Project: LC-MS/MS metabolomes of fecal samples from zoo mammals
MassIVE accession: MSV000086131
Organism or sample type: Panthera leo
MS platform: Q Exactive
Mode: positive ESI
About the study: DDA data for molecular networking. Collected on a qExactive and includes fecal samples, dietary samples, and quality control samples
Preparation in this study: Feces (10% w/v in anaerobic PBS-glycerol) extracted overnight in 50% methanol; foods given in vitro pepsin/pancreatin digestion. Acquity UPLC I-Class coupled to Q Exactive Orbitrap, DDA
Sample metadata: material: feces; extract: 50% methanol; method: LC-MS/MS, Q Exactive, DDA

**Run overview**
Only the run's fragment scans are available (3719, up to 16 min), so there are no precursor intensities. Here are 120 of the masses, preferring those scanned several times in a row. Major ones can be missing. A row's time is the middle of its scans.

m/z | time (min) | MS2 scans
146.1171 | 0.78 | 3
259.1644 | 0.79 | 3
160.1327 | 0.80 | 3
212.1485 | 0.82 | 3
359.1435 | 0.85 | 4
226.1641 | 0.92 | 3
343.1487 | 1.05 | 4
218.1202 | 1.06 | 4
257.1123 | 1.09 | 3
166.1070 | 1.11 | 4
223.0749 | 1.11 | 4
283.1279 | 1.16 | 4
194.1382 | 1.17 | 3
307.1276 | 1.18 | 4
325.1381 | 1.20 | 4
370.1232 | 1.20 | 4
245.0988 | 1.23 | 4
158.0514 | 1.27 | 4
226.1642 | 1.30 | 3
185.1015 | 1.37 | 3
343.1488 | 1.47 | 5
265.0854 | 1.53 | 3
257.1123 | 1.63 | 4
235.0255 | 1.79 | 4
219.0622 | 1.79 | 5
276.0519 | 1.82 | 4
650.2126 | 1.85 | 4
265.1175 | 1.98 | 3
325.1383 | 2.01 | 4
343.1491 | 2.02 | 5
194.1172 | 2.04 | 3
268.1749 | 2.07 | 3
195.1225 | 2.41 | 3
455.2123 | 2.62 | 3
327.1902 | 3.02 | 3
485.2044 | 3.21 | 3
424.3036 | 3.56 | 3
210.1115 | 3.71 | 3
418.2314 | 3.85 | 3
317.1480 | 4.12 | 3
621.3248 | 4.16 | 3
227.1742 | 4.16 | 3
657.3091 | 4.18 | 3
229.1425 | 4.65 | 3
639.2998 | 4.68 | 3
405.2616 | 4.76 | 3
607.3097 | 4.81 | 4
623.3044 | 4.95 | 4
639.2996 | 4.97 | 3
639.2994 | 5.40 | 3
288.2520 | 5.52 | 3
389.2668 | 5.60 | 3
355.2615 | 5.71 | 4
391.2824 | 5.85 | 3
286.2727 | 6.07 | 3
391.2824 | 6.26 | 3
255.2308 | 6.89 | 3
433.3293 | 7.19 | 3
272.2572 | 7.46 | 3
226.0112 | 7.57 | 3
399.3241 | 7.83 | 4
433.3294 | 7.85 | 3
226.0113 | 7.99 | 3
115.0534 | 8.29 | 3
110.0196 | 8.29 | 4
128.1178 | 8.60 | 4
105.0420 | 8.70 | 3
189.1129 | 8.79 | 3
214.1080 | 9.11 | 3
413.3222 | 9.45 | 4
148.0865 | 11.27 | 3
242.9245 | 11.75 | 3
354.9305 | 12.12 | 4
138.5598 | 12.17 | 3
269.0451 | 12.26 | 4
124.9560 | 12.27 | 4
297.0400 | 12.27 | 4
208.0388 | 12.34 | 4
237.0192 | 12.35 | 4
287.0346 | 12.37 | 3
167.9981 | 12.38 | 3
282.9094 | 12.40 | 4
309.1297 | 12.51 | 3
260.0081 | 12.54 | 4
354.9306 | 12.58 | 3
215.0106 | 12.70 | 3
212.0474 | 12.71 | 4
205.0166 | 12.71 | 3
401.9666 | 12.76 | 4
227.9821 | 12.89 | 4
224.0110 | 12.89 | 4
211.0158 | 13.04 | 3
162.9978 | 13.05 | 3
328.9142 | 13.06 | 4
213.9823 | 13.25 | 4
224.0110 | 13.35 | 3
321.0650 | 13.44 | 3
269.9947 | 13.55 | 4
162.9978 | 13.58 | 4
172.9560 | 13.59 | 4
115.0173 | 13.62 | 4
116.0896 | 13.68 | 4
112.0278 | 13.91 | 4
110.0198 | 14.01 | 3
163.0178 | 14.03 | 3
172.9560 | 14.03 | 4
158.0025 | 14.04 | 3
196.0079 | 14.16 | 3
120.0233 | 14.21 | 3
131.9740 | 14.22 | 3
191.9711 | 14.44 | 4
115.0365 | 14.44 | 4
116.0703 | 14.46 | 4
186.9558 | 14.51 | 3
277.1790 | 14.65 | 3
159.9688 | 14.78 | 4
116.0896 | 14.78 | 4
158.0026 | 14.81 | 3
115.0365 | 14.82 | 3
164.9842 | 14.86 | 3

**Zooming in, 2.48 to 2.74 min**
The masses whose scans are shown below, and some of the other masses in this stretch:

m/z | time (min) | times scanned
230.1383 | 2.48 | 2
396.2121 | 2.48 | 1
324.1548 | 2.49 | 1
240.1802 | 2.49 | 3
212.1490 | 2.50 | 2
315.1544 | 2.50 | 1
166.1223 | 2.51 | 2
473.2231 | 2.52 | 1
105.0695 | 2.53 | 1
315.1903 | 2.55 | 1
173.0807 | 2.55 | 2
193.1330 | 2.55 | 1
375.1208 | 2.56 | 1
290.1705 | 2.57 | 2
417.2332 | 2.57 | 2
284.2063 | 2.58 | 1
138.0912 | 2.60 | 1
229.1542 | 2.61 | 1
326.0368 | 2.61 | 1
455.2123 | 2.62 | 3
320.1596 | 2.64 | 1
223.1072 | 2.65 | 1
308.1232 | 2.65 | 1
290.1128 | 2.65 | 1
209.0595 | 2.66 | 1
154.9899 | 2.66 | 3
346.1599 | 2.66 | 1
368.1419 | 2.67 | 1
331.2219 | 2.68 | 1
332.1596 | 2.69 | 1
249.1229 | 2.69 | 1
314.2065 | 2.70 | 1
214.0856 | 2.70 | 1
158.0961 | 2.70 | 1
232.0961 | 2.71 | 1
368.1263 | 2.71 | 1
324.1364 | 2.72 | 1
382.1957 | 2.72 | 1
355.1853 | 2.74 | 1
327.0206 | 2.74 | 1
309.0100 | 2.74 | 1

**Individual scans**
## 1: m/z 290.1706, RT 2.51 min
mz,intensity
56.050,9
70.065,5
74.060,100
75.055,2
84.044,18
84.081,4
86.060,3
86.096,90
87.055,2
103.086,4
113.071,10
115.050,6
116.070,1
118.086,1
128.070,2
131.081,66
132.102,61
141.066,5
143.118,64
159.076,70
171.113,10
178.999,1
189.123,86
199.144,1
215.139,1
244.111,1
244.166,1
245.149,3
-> The ion is C12H24N3O5+. Confidence 1.00. Likely class: Carboxylic acids and derivatives.
Fragment ions: 56.050 = C3H6N+ | 70.065 = C4H8N+ | 74.060 = C3H8NO+ | 84.044 = C4H6NO+ | 86.096 = C5H12N+ | 103.086 = C4H11N2O+ | 113.071 = C5H9N2O+ | 115.050 = C4H7N2O2+ | 131.081 = C5H11N2O2+ | 132.102 = C6H14NO2+ | 141.066 = C6H9N2O2+ | 143.118 = C7H15N2O+ | 159.076 = C6H11N2O3+ | 171.113 = C8H15N2O2+ | 189.123 = C8H17N2O3+

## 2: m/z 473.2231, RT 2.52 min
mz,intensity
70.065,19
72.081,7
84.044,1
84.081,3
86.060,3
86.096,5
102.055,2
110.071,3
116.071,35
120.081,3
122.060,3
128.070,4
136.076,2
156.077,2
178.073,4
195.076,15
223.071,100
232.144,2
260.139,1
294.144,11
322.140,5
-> Likely formula C20H32N4O9 ([M+H]+, ion C20H33N4O9+). Confidence 0.86. Likely class: Polypeptides. A better scan would help confirm this.
Fragment ions: 70.065 = C4H8N+ | 72.081 = C4H10N+ | 86.096 = C5H12N+ | 116.071 = C5H10NO2+ | 195.076 = C9H11N2O3+ | 223.071 = C10H11N2O4+ | 294.144 = C14H20N3O4+ | 322.140 = C15H20N3O5+
Candidates for C20H32N4O9 [M+H]+, with the chance of each: CCC(C)C(N)C(=O)N1CCCC1C(=O)NC(CC(=O)O)C(=O)NC(CCC(=O)O)C(=O)O (in silico) (7%) | CC(C)CC(N)C(=O)N1CCCC1C(=O)NC(CC(=O)O)C(=O)NC(CCC(=O)O)C(=O)O (in silico) (6%) | none of these (87%)

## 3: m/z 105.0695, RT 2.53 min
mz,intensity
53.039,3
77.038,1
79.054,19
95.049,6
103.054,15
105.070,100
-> The ion is C8H9+. Confidence 1.00.
Fragment ions: 53.039 = C4H5+ | 77.038 = C6H5+ | 79.054 = C6H7+ | 105.070 = C8H9+ (precursor)

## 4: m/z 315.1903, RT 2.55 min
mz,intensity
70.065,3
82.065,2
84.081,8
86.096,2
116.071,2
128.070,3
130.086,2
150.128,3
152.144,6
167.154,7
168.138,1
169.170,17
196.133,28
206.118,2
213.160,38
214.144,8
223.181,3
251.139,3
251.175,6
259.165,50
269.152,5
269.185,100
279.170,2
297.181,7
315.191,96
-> Likely formula C15H26N2O5 ([M+H]+, ion C15H27N2O5+). Confidence 0.84. Likely class: Carboxylic acids and derivatives.
Fragment ions: 84.081 = C5H10N+ | 152.144 = C10H18N+ | 167.154 = C10H19N2+ | 169.170 = C10H21N2+ | 196.133 = C11H18NO2+ | 213.160 = C11H21N2O2+ | 214.144 = C11H20NO3+ | 251.175 = C14H23N2O2+ | 259.165 = C12H23N2O4+ | 269.185 = C14H25N2O3+ | 297.181 = C15H25N2O4+ | 315.191 = C15H27N2O5+ (precursor)

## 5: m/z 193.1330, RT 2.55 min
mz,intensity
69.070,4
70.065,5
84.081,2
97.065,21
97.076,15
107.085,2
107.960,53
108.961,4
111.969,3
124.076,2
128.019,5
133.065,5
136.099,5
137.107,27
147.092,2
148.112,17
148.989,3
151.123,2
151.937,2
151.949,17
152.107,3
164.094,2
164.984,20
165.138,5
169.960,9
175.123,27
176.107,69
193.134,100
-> Ion formula probably C11H17N2O+. Confidence 0.65.
Fragment ions: 69.070 = C5H9+ | 70.065 = C4H8N+ | 97.065 = C6H9O+ | 97.076 = C5H9N2+ | 133.065 = C9H9O+ | 137.107 = C8H13N2+ | 148.112 = C10H14N+ | 152.107 = C9H14NO+ | 165.138 = C10H17N2+ | 175.123 = C11H15N2+ | 176.107 = C11H14NO+ | 193.134 = C11H17N2O+ (precursor)

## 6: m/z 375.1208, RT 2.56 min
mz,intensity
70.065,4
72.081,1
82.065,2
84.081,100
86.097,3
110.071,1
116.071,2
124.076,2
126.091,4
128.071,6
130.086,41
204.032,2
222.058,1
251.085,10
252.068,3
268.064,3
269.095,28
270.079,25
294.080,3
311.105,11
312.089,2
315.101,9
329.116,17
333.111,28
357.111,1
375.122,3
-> Ion formula probably C15H23N2O7S+. Confidence 0.76. Likely class: Carboxylic acids and derivatives.
Fragment ions: 70.065 = C4H8N+ | 84.081 = C5H10N+ | 126.091 = C7H12NO+ | 128.071 = C6H10NO2+ | 130.086 = C6H12NO2+ | 251.085 = C12H15N2O2S+ | 269.095 = C12H17N2O3S+ | 270.079 = C12H16NO4S+ | 311.105 = C14H19N2O4S+ | 315.101 = C13H19N2O5S+ | 329.116 = C14H21N2O5S+ | 333.111 = C13H21N2O6S+ | 375.122 = C15H23N2O7S+ (precursor)

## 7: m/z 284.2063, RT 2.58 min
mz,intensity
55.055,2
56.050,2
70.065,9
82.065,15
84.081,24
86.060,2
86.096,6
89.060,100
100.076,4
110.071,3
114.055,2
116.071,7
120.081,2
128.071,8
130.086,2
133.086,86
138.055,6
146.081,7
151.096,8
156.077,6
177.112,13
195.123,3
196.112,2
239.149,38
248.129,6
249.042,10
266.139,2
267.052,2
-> The ion is C12H30NO6+. Confidence 0.94. Likely class: Organooxygen compounds.
Fragment ions: 89.060 = C4H9O2+ | 133.086 = C6H13O3+ | 151.096 = C6H15O4+ | 239.149 = C10H23O6+

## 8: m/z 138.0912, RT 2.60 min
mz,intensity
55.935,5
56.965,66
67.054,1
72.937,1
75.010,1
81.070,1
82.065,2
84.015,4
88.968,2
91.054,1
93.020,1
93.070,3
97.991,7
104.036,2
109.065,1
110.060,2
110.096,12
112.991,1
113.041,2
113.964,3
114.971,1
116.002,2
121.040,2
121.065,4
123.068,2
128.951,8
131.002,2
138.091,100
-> Ion formula probably C8H12NO+.

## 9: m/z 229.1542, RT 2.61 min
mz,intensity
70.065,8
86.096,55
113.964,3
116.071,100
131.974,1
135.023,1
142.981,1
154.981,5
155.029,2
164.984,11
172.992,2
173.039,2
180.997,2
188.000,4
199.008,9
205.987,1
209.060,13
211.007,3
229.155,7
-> Likely formula C11H20N2O3 ([M+H]+, ion C11H21N2O3+). Confidence 0.99.
Fragment ions: 70.065 = C4H8N+ | 86.096 = C5H12N+ | 116.071 = C5H10NO2+ | 229.155 = C11H21N2O3+ (precursor)
Candidates for C11H20N2O3 [M+H]+, with the chance of each: Leucylproline, CC(C)CC(N)C(=O)N1CCCC1C(=O)O (18%) | H-Ile-Pro-OH, CCC(C)C(N)C(=O)N1CCCC1C(=O)O (12%) | none of these (70%)

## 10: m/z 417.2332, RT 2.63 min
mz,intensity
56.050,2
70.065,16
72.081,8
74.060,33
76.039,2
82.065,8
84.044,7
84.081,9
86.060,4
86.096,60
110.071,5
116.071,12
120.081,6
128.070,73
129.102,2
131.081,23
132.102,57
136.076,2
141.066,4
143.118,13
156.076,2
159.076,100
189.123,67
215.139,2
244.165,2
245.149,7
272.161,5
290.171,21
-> Likely formula C18H32N4O7 ([M+H]+, ion C18H33N4O7+). A better scan would help confirm this. Confidence 0.71.
Fragment ions: 70.065 = C4H8N+ | 72.081 = C4H10N+ | 74.060 = C3H8NO+ | 82.065 = C5H8N+ | 84.044 = C4H6NO+ | 84.081 = C5H10N+ | 86.060 = C4H8NO+ | 86.096 = C5H12N+ | 110.071 = C5H8N3+ | 116.071 = C5H10NO2+ | 120.081 = C8H10N+ | 128.070 = C6H10NO2+ | 131.081 = C5H11N2O2+ | 132.102 = C6H14NO2+ | 143.118 = C7H15N2O+ | 159.076 = C6H11N2O3+ | 189.123 = C8H17N2O3+ | 245.149 = C11H21N2O4+ | 272.161 = C12H22N3O4+ | 290.171 = C12H24N3O5+

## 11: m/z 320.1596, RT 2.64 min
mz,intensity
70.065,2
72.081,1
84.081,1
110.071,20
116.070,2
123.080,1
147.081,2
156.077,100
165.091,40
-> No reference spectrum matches. Formula candidates: C16H22N3O4+ 0.65. If right, neutral C16H21N3O4, [M+H]+. If C16H22N3O4+: assigned product ions: 165.091 C10H13O2+, 156.077 C6H10N3O2+, 110.071 C5H8N3+.

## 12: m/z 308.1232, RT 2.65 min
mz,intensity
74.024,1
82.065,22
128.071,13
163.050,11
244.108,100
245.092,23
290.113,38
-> Level 4: C14H17N3O5 | [M+H]+.
Fragment ions: 82.065 = C5H8N+ | 128.071 = C6H10NO2+ | 163.050 = C8H7N2O2+ | 244.108 = C13H14N3O2+ | 245.092 = C13H13N2O3+ | 290.113 = C14H16N3O4+

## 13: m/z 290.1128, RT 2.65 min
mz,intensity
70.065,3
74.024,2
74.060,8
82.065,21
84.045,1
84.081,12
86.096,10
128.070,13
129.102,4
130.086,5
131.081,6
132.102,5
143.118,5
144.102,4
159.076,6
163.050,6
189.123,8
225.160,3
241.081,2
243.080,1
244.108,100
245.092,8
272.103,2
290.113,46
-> Comes out with scan 12, and together they fit one molecule, C14H17N3O5, as [M+H]+ there and [M+H-H2O]+ here. So this ion is probably C14H16N3O4+.
Fragment ions: 74.060 = C3H8NO+ | 82.065 = C5H8N+ | 84.081 = C5H10N+ | 128.070 = C6H10NO2+ | 130.086 = C6H12NO2+ | 131.081 = C5H11N2O2+ | 159.076 = C6H11N2O3+ | 163.050 = C8H7N2O2+ | 244.108 = C13H14N3O2+ | 245.092 = C13H13N2O3+ | 290.113 = C14H16N3O4+ (precursor)

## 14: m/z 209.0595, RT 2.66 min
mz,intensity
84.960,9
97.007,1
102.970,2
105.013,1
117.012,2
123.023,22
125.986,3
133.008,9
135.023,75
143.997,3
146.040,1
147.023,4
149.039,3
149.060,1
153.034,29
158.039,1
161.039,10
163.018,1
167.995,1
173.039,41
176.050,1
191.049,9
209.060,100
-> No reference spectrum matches. Formula candidates: C14H9O2+ 0.80. Precursor loses H2O to 191.049, 2 H2O to 173.039.

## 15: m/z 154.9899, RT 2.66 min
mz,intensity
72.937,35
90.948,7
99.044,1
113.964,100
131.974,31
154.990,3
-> Likely inorganic or metal-containing ion. Confidence 0.80.

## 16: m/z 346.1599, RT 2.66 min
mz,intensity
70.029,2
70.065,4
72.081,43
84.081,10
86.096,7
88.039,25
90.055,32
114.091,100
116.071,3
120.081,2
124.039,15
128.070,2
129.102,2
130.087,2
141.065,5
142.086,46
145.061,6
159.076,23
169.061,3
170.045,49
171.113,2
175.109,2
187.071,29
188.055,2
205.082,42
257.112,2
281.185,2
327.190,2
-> Likely formula C14H23N3O7 ([M+H]+, ion C14H24N3O7+). Confidence 0.99. Likely class: Polypeptides.
Fragment ions: 72.081 = C4H10N+ | 84.081 = C5H10N+ | 86.096 = C5H12N+ | 88.039 = C3H6NO2+ | 90.055 = C3H8NO2+ | 114.091 = C6H12NO+ | 124.039 = C6H6NO2+ | 141.065 = C6H9N2O2+ | 142.086 = C7H12NO2+ | 145.061 = C5H9N2O3+ | 159.076 = C6H11N2O3+ | 170.045 = C7H8NO4+ | 187.071 = C7H11N2O4+ | 205.082 = C7H13N2O5+
Candidates for C14H23N3O7 [M+H]+, with the chance of each: CC(=O)NC(C(=O)NC(CC(=O)O)C(=O)NC(C)C(=O)O)C(C)C (in silico) (22%) | CC(=O)NC(C(=O)NC(C)C(=O)NC(CC(=O)O)C(=O)O)C(C)C (3%) | none of these (75%)

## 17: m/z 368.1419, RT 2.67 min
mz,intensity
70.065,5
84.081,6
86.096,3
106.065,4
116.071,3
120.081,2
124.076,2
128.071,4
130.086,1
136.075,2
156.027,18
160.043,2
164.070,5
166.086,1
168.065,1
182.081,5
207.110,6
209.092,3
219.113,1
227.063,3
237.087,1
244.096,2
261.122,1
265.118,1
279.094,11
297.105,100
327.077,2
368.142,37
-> Appears at about the same time as scan 16, and together they fit one molecule, C14H23N3O7, as [M+H]+ there and [M+Na]+ here. The ion is then C14H23N3NaO7+.
Fragment ions: 70.065 = C4H8N+ | 84.081 = C5H10N+ | 128.071 = C6H10NO2+ | 156.027 = C4H7NNaO4+ | 164.070 = C9H10NO2+ | 182.081 = C9H12NO3+ | 207.110 = C9H16N2NaO2+ | 279.094 = C11H16N2NaO5+ | 297.105 = C11H18N2NaO6+ | 368.142 = C14H23N3NaO7+ (precursor)

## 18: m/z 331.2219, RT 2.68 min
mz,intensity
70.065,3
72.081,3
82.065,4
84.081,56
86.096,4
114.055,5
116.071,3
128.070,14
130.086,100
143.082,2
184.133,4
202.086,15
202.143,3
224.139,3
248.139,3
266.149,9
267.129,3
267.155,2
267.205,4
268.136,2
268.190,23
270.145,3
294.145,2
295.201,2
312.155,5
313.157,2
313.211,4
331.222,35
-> Likely formula C16H30N2O5 ([M+H]+, ion C16H31N2O5+). Confidence 0.95.
Fragment ions: 82.065 = C5H8N+ | 84.081 = C5H10N+ | 86.096 = C5H12N+ | 114.055 = C5H8NO2+ | 128.070 = C6H10NO2+ | 130.086 = C6H12NO2+ | 184.133 = C10H18NO2+ | 268.190 = C15H26NO3+ | 313.211 = C16H29N2O4+ | 331.222 = C16H31N2O5+ (precursor)
Candidates for C16H30N2O5 [M+H]+, with the chance of each: NCCCCC(NC(=O)CCCCCCCCC(=O)O)C(=O)O (in silico) (9%) | NC(CCCCNC(=O)CCCCCCCCC(=O)O)C(=O)O (in silico) (6%) | none of these (85%)

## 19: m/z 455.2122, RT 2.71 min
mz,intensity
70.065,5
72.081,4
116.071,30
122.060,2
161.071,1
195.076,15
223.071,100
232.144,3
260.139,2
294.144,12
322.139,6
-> Ion formula probably C20H31N4O8+. Another ion of the same compound would help confirm this. Confidence 0.54.
Fragment ions: 70.065 = C4H8N+ | 72.081 = C4H10N+ | 116.071 = C5H10NO2+ | 195.076 = C9H11N2O3+ | 223.071 = C10H11N2O4+ | 294.144 = C14H20N3O4+ | 322.139 = C15H20N3O5+

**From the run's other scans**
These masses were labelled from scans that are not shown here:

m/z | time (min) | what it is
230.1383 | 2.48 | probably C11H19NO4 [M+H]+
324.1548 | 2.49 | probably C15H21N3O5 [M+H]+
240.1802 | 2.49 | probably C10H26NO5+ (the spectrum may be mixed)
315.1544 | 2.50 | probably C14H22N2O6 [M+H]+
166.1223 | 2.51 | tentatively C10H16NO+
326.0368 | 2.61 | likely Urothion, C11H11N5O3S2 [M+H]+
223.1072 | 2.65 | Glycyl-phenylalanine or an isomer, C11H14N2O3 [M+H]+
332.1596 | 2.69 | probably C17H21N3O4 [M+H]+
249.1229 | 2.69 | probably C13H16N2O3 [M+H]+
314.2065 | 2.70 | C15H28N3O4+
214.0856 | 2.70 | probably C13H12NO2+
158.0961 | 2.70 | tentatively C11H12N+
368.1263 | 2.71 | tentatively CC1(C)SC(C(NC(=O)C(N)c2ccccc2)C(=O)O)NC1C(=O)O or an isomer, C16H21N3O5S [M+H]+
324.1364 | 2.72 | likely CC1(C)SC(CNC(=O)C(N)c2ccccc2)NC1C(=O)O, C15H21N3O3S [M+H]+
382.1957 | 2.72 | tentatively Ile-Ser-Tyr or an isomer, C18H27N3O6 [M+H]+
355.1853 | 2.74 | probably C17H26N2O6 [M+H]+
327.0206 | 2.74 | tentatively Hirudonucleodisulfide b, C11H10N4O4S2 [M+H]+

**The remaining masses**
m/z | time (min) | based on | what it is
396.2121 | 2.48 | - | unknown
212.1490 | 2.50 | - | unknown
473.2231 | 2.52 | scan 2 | probably C20H32N4O9 [M+H]+
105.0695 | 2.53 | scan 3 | C8H9+
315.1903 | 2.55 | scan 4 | probably C15H26N2O5 [M+H]+
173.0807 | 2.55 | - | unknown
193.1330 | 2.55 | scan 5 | tentatively C11H17N2O+
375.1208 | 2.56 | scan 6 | tentatively C15H23N2O7S+
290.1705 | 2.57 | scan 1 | C12H24N3O5+
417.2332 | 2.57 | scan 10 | probably C18H32N4O7 [M+H]+
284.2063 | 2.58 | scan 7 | C12H30NO6+
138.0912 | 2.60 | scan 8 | tentatively C8H12NO+
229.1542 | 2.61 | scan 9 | probably C11H20N2O3 [M+H]+
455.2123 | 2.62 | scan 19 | tentatively C20H31N4O8+
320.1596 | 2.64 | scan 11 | unknown
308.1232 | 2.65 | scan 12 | probably C14H17N3O5 [M+H]+
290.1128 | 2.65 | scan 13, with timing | probably [M+H-H2O]+ of the molecule that gives 308.1232 (C14H17N3O5)
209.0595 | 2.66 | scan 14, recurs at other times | unknown (perhaps background, or a peak's tail)
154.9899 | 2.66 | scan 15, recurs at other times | probably an inorganic or metal-containing ion (perhaps background, or a peak's tail)
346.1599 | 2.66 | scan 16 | probably C14H23N3O7 [M+H]+
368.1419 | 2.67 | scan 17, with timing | probably [M+Na]+ of the molecule that gives 346.1599 (C14H23N3O7)
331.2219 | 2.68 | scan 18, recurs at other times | probably C16H30N2O5 [M+H]+ (perhaps background, or a peak's tail)
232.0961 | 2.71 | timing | probably [M+H-NH3]+ of the molecule that gives 249.1229 (C13H16N2O3)
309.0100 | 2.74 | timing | probably [M+H-H2O]+ of the molecule that gives 327.0206 (tentatively Hirudonucleodisulfide b)

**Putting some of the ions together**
- At 2.65 min, 2 masses probably come from one molecule, C14H17N3O5: 308.1232 [M+H]+ and 290.1128 [M+H-H2O]+.
- At 2.66 min, 2 masses probably come from one molecule, C14H23N3O7: 346.1599 [M+H]+ and 368.1419 [M+Na]+.
- At 2.69 min, 2 masses probably come from one molecule, C13H16N2O3: 249.1229 [M+H]+ and 232.0961 [M+H-NH3]+.
- At 2.74 min, 2 masses probably come from one molecule, tentatively Hirudonucleodisulfide b (C11H10N4O4S2): 327.0206 [M+H]+ and 309.0100 [M+H-H2O]+.